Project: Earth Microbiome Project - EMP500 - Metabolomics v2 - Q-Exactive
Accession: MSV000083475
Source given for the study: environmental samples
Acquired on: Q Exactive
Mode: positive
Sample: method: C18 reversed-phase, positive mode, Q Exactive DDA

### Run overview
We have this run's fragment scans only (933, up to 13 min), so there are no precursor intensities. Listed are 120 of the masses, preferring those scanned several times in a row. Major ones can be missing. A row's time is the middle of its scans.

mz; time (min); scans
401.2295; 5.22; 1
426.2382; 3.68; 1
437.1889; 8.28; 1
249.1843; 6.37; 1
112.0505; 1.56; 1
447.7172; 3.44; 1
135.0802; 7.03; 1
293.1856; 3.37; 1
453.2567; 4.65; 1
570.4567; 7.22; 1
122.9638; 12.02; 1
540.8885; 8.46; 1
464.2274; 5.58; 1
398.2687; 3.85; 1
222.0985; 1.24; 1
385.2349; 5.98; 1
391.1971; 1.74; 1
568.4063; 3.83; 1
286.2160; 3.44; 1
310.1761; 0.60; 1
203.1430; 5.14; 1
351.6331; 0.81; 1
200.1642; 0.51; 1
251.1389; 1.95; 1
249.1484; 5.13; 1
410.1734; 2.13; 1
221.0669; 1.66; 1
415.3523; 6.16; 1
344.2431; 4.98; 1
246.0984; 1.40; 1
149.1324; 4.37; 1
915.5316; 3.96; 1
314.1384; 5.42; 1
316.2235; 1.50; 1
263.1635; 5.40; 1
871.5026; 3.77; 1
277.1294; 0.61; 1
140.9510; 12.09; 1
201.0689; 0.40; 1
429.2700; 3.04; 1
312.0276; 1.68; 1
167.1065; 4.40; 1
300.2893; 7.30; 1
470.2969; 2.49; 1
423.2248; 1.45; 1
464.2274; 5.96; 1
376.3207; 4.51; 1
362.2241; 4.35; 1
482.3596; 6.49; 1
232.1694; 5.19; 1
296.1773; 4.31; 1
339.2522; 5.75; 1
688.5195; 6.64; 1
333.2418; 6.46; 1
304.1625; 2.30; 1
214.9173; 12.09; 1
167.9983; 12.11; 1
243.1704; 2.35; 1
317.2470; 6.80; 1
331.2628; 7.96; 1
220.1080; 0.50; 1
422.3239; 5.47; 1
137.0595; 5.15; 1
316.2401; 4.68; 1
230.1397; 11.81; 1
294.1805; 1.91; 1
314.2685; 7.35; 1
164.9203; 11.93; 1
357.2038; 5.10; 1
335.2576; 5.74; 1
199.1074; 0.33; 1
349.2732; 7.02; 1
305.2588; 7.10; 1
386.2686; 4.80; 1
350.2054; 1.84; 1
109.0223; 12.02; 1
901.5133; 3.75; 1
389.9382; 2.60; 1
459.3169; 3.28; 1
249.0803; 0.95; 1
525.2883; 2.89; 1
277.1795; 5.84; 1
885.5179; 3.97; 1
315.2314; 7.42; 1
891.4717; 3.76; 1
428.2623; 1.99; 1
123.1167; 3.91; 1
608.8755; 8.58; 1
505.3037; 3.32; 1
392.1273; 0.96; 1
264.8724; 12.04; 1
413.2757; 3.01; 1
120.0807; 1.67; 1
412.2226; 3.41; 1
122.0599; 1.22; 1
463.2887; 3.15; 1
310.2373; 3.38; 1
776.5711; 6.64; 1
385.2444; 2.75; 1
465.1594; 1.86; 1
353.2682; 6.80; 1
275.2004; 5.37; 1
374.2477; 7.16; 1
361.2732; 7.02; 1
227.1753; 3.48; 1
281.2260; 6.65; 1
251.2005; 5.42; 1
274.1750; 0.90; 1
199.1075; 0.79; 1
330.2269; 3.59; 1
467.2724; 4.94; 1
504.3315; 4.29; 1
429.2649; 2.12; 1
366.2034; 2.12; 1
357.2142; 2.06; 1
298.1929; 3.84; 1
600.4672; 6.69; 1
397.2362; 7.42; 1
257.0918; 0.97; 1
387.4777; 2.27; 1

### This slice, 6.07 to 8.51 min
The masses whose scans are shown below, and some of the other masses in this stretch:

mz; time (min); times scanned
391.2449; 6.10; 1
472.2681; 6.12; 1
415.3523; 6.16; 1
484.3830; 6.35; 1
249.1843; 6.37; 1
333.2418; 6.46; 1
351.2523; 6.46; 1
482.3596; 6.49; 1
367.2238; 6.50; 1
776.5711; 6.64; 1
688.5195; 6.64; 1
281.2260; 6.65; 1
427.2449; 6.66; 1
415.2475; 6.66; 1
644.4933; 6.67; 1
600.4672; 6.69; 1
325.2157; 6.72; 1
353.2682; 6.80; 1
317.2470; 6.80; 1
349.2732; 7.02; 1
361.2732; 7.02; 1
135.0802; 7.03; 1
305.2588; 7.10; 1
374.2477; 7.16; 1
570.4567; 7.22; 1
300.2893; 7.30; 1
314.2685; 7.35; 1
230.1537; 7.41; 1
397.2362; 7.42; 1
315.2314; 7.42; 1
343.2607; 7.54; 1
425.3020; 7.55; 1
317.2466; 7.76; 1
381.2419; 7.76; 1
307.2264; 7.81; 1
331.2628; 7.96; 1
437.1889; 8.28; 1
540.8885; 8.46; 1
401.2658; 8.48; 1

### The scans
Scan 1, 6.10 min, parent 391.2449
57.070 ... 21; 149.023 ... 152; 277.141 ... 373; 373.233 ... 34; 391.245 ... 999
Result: Composition C21H36NaO5+; not identified further. Confidence 0.94.
Possible structures for C21H36O5 [M+Na]+ (probability):
Carboprost, CCCCCC(C)(O)C=CC1C(O)CC(O)C1CC=CCCCC(=O)O: 0.07
CCCCCCCc1ccc(OCCOCCOCCOCCO)cc1 (in silico): 0.06
something else: 0.87
Annotated peaks:
m/z 57.070 C4H9+
m/z 149.023 C8H5O3+
m/z 277.141 C14H22NaO4+
m/z 373.233 C21H34NaO4+ (H2O lost)
m/z 391.245 precursor

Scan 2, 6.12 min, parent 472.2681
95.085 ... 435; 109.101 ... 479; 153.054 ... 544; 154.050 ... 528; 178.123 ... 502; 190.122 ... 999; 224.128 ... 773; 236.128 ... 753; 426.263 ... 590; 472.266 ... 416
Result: Composition C27H38NO6+; not identified further. Confidence 0.93.
Annotated peaks:
m/z 95.085 C7H11+
m/z 109.101 C8H13+
m/z 153.054 C8H9O3+
m/z 154.050 C7H8NO3+
m/z 178.123 C11H16NO+
m/z 190.122 C12H16NO+
m/z 224.128 C12H18NO3+
m/z 236.128 C13H18NO3+
m/z 426.263 C26H36NO4+ (CH2O2 lost)
m/z 472.266 precursor

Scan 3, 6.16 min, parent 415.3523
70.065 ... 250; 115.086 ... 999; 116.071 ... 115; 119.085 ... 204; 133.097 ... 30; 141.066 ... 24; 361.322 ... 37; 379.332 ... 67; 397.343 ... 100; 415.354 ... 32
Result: Ion C23H47N2O4+, likely [M+H]+ of C23H46N2O4; structure open. Confidence 1.00.
Possible structures for C23H46N2O4 [M+H]+ (probability):
3-hydroxyoctadecanoyl ornithine, CCCCCCCCCCCCCCCC(O)CC(=O)NC(CCCN)C(=O)O: 0.19
something else: 0.81
Annotated peaks:
m/z 70.065 C4H8N+
m/z 115.086 C5H11N2O+
m/z 116.071 C5H10NO2+
m/z 119.085 C9H11+
m/z 379.332 C23H43N2O2+ (2 H2O lost)
m/z 397.343 C23H45N2O3+ (H2O lost)
m/z 415.354 precursor

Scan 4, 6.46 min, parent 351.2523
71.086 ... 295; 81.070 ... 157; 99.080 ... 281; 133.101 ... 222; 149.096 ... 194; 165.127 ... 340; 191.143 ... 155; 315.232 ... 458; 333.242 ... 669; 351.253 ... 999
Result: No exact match. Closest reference: FA 18:2;O3 ([M+H-2H2O]+ 293.2111), shifted by +58.0419 (+C3H6O). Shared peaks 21, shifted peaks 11. That gives C21H35O4+. The scaffold is a hypothesis.
Annotated peaks:
m/z 81.070 C6H9+
m/z 133.101 C10H13+
m/z 149.096 C10H13O+
m/z 165.127 C11H17O+
m/z 191.143 C13H19O+
m/z 315.232 C21H31O2+ (2 H2O lost)
m/z 333.242 C21H33O3+ (H2O lost)
m/z 351.253 precursor

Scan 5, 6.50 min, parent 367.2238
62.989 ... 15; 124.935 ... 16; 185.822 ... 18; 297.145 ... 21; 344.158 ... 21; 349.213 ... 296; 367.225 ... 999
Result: Composition C22H32NaO3+; not identified further. This ion alone may not settle the call. Confidence 0.97.
Annotated peaks:
m/z 297.145 C17H22NaO3+ (C5H10 lost)
m/z 349.213 C22H30NaO2+ (H2O lost)
m/z 367.225 precursor

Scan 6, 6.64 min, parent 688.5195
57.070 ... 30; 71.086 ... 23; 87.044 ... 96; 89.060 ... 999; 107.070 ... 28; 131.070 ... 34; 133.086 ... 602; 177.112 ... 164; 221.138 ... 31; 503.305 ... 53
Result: Level 3: related to the [M+NH4]+ ion of Polidocanol, CCCCCCCCCCCCOCCOCCOCCOCCOCCOCCOCCOCCOCCO, with +C4H8O2 (+88.0524 Da). (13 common, 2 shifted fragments) So [M+NH4]+ of C34H70O12. The formula is firmer than the structure.
Annotated peaks:
m/z 57.070 C4H9+
m/z 71.086 C5H11+
m/z 87.044 C4H7O2+
m/z 89.060 C4H9O2+
m/z 107.070 C4H11O3+
m/z 131.070 C6H11O3+
m/z 133.086 C6H13O3+
m/z 177.112 C8H17O4+
m/z 221.138 C10H21O5+
m/z 503.305 C22H47O12+

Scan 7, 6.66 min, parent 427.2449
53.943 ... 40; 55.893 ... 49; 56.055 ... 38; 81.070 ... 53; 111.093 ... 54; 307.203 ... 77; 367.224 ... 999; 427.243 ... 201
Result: Ion C24H36NaO5+, likely [M+Na]+ of C24H36O5; structure open. Confidence 0.90.
Possible structures for C24H36O5 [M+Na]+ (probability):
CC(=O)OC1C(C)=CC(O)CC(C)=CCCC(C)=CC=C(C(C)C)C1OC(C)=O: 0.07
CC(=O)OC1CC(C)=CC(=O)CC(C)C=CC2(C)CCC(C(C)(C)OC(C)=O)C12: 0.06
something else: 0.87
Annotated peaks:
m/z 81.070 C6H9+
m/z 307.203 C20H28NaO+
m/z 367.224 C22H32NaO3+ (C2H4O2 lost)
m/z 427.243 precursor

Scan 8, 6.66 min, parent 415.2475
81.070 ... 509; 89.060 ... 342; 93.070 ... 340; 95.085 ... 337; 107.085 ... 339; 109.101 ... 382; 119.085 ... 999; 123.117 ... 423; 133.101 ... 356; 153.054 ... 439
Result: Composition C25H35O5+; not identified further. Confidence 1.00.
Annotated peaks:
m/z 81.070 C6H9+
m/z 93.070 C7H9+
m/z 95.085 C7H11+
m/z 107.085 C8H11+
m/z 109.101 C8H13+
m/z 119.085 C9H11+
m/z 123.117 C9H15+
m/z 133.101 C10H13+
m/z 153.054 C8H9O3+

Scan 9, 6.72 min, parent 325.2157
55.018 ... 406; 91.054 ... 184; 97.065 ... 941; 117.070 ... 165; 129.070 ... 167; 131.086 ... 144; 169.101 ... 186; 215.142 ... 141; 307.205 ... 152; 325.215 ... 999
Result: Composition C22H29O2+; not identified further. Confidence 1.00.
Annotated peaks:
m/z 55.018 C3H3O+
m/z 91.054 C7H7+
m/z 97.065 C6H9O+
m/z 117.070 C9H9+
m/z 129.070 C10H9+
m/z 131.086 C10H11+
m/z 169.101 C13H13+
m/z 215.142 C15H19O+
m/z 307.205 C22H27O+ (H2O lost)
m/z 325.215 precursor

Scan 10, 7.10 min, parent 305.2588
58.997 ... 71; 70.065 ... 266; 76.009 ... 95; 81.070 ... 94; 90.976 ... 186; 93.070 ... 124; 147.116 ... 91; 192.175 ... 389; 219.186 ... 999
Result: Ion C19H33N2O+, likely [M+H]+ of C19H32N2O; structure open. Confidence 0.72.
Possible structures for C19H32N2O [M+H]+ (probability):
CC(CCC1C=CN(C(=O)C(C)(C)C)C=C1)C1CCCN1C: 0.11
CC(C)C12CN3CC(C(C)C)(CN(C1)C31CCCCC1)C2=O: 0.04
something else: 0.85
Annotated peaks:
m/z 70.065 C4H8N+
m/z 81.070 C6H9+
m/z 93.070 C7H9+
m/z 147.116 C11H15+
m/z 192.175 C13H22N+
m/z 219.186 C14H23N2+ (C5H10O lost)

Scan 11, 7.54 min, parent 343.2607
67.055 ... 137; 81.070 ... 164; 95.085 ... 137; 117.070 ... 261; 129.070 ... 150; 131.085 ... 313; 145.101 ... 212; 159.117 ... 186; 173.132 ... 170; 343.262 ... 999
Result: Tentative composition C21H36NaO2+. This ion alone may not settle the call. Confidence 0.70.
Annotated peaks:
m/z 67.055 C5H7+
m/z 81.070 C6H9+
m/z 95.085 C7H11+
m/z 117.070 C9H9+
m/z 129.070 C10H9+
m/z 131.085 C10H11+
m/z 145.101 C11H13+
m/z 159.117 C12H15+
m/z 173.132 C13H17+
m/z 343.262 precursor

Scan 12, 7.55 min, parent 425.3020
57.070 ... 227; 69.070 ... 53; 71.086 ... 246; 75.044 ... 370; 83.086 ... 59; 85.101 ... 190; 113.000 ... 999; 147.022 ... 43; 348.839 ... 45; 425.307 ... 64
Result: Ion C21H46O6P+, likely [M+H]+ of C21H45O6P; structure open. Confidence 0.95. Likely class: Glycerophospholipids.
Possible structures for C21H45O6P [M+H]+ (probability):
CCCCCCCCCCCCCCCCCOCC(O)COP(=O)(O)OC (in silico): 0.15
COP(=O)(O)OCC(O)COCCCCCCCCCCCCCCC(C)C (in silico): 0.03
CCCCCCCC(C)CCCCCCCCOCC(O)COP(=O)(O)OC (in silico): 0.03
something else: 0.79
Annotated peaks:
m/z 57.070 C4H9+
m/z 69.070 C5H9+
m/z 71.086 C5H11+
m/z 75.044 C3H7O2+
m/z 83.086 C6H11+
m/z 85.101 C6H13+
m/z 113.000 CH6O4P+
m/z 425.307 precursor

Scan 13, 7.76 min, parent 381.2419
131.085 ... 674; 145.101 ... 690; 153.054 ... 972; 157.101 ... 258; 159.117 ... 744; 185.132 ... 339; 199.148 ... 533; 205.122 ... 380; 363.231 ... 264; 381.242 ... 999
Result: Composition C25H33O3+; not identified further. Confidence 1.00.
Annotated peaks:
m/z 131.085 C10H11+
m/z 145.101 C11H13+
m/z 153.054 C8H9O3+
m/z 157.101 C12H13+
m/z 159.117 C12H15+
m/z 185.132 C14H17+
m/z 199.148 C15H19+
m/z 205.122 C13H17O2+
m/z 363.231 C25H31O2+ (H2O lost)
m/z 381.242 precursor

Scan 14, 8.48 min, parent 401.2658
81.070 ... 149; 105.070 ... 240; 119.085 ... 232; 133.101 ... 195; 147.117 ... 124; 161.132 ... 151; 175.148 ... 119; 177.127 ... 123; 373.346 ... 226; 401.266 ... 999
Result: Ion C23H38NaO4+, likely [M+Na]+ of C23H38O4; structure open. Confidence 0.93.
Annotated peaks:
m/z 81.070 C6H9+
m/z 105.070 C8H9+
m/z 119.085 C9H11+
m/z 133.101 C10H13+
m/z 147.117 C11H15+
m/z 161.132 C12H17+
m/z 175.148 C13H19+
m/z 177.127 C12H17O+
m/z 401.266 precursor

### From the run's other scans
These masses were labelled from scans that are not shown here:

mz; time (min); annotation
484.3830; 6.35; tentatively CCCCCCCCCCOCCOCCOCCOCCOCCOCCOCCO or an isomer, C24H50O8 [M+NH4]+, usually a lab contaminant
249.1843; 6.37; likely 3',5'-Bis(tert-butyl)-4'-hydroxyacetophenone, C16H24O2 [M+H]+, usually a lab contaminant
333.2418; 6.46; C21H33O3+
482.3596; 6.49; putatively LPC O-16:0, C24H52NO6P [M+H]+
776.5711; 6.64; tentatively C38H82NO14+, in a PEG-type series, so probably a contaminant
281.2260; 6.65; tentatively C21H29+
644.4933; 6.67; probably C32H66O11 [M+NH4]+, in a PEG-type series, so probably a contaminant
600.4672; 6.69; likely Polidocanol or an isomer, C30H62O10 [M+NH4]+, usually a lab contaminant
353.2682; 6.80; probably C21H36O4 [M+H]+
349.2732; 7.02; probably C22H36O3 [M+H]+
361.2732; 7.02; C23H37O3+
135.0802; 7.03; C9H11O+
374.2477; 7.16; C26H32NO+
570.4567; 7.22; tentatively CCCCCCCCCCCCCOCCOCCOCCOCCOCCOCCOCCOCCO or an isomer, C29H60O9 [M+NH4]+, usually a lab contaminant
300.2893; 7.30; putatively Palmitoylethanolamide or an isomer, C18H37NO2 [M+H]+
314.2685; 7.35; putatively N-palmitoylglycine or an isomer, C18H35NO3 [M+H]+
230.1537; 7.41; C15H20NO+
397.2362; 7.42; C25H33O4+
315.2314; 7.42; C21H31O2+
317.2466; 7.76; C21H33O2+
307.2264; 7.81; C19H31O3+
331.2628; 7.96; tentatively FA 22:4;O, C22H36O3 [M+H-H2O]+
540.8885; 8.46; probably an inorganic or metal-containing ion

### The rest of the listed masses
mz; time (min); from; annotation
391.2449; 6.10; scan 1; C21H36NaO5+
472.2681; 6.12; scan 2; C27H38NO6+
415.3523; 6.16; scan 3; probably C23H46N2O4 [M+H]+
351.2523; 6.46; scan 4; C21H35O4+
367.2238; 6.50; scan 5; probably C22H32NaO3+
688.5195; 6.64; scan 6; probably C34H70O12 [M+NH4]+, in a PEG-type series, so probably a contaminant
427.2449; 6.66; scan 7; probably C24H36O5 [M+Na]+
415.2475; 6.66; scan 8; C25H35O5+
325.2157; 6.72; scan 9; C22H29O2+
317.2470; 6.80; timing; probably [M+H-2H2O]+ of the molecule that gives 353.2682 (C21H36O4)
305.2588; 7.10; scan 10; probably C19H32N2O [M+H]+
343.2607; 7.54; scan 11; tentatively C21H36NaO2+
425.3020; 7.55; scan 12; probably C21H45O6P [M+H]+
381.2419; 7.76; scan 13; C25H33O3+
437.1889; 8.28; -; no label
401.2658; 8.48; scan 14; probably C23H38O4 [M+Na]+

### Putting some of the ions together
- At 6.80 min, 2 masses probably come from one molecule, C21H36O4: 353.2682 [M+H]+ and 317.2470 [M+H-2H2O]+.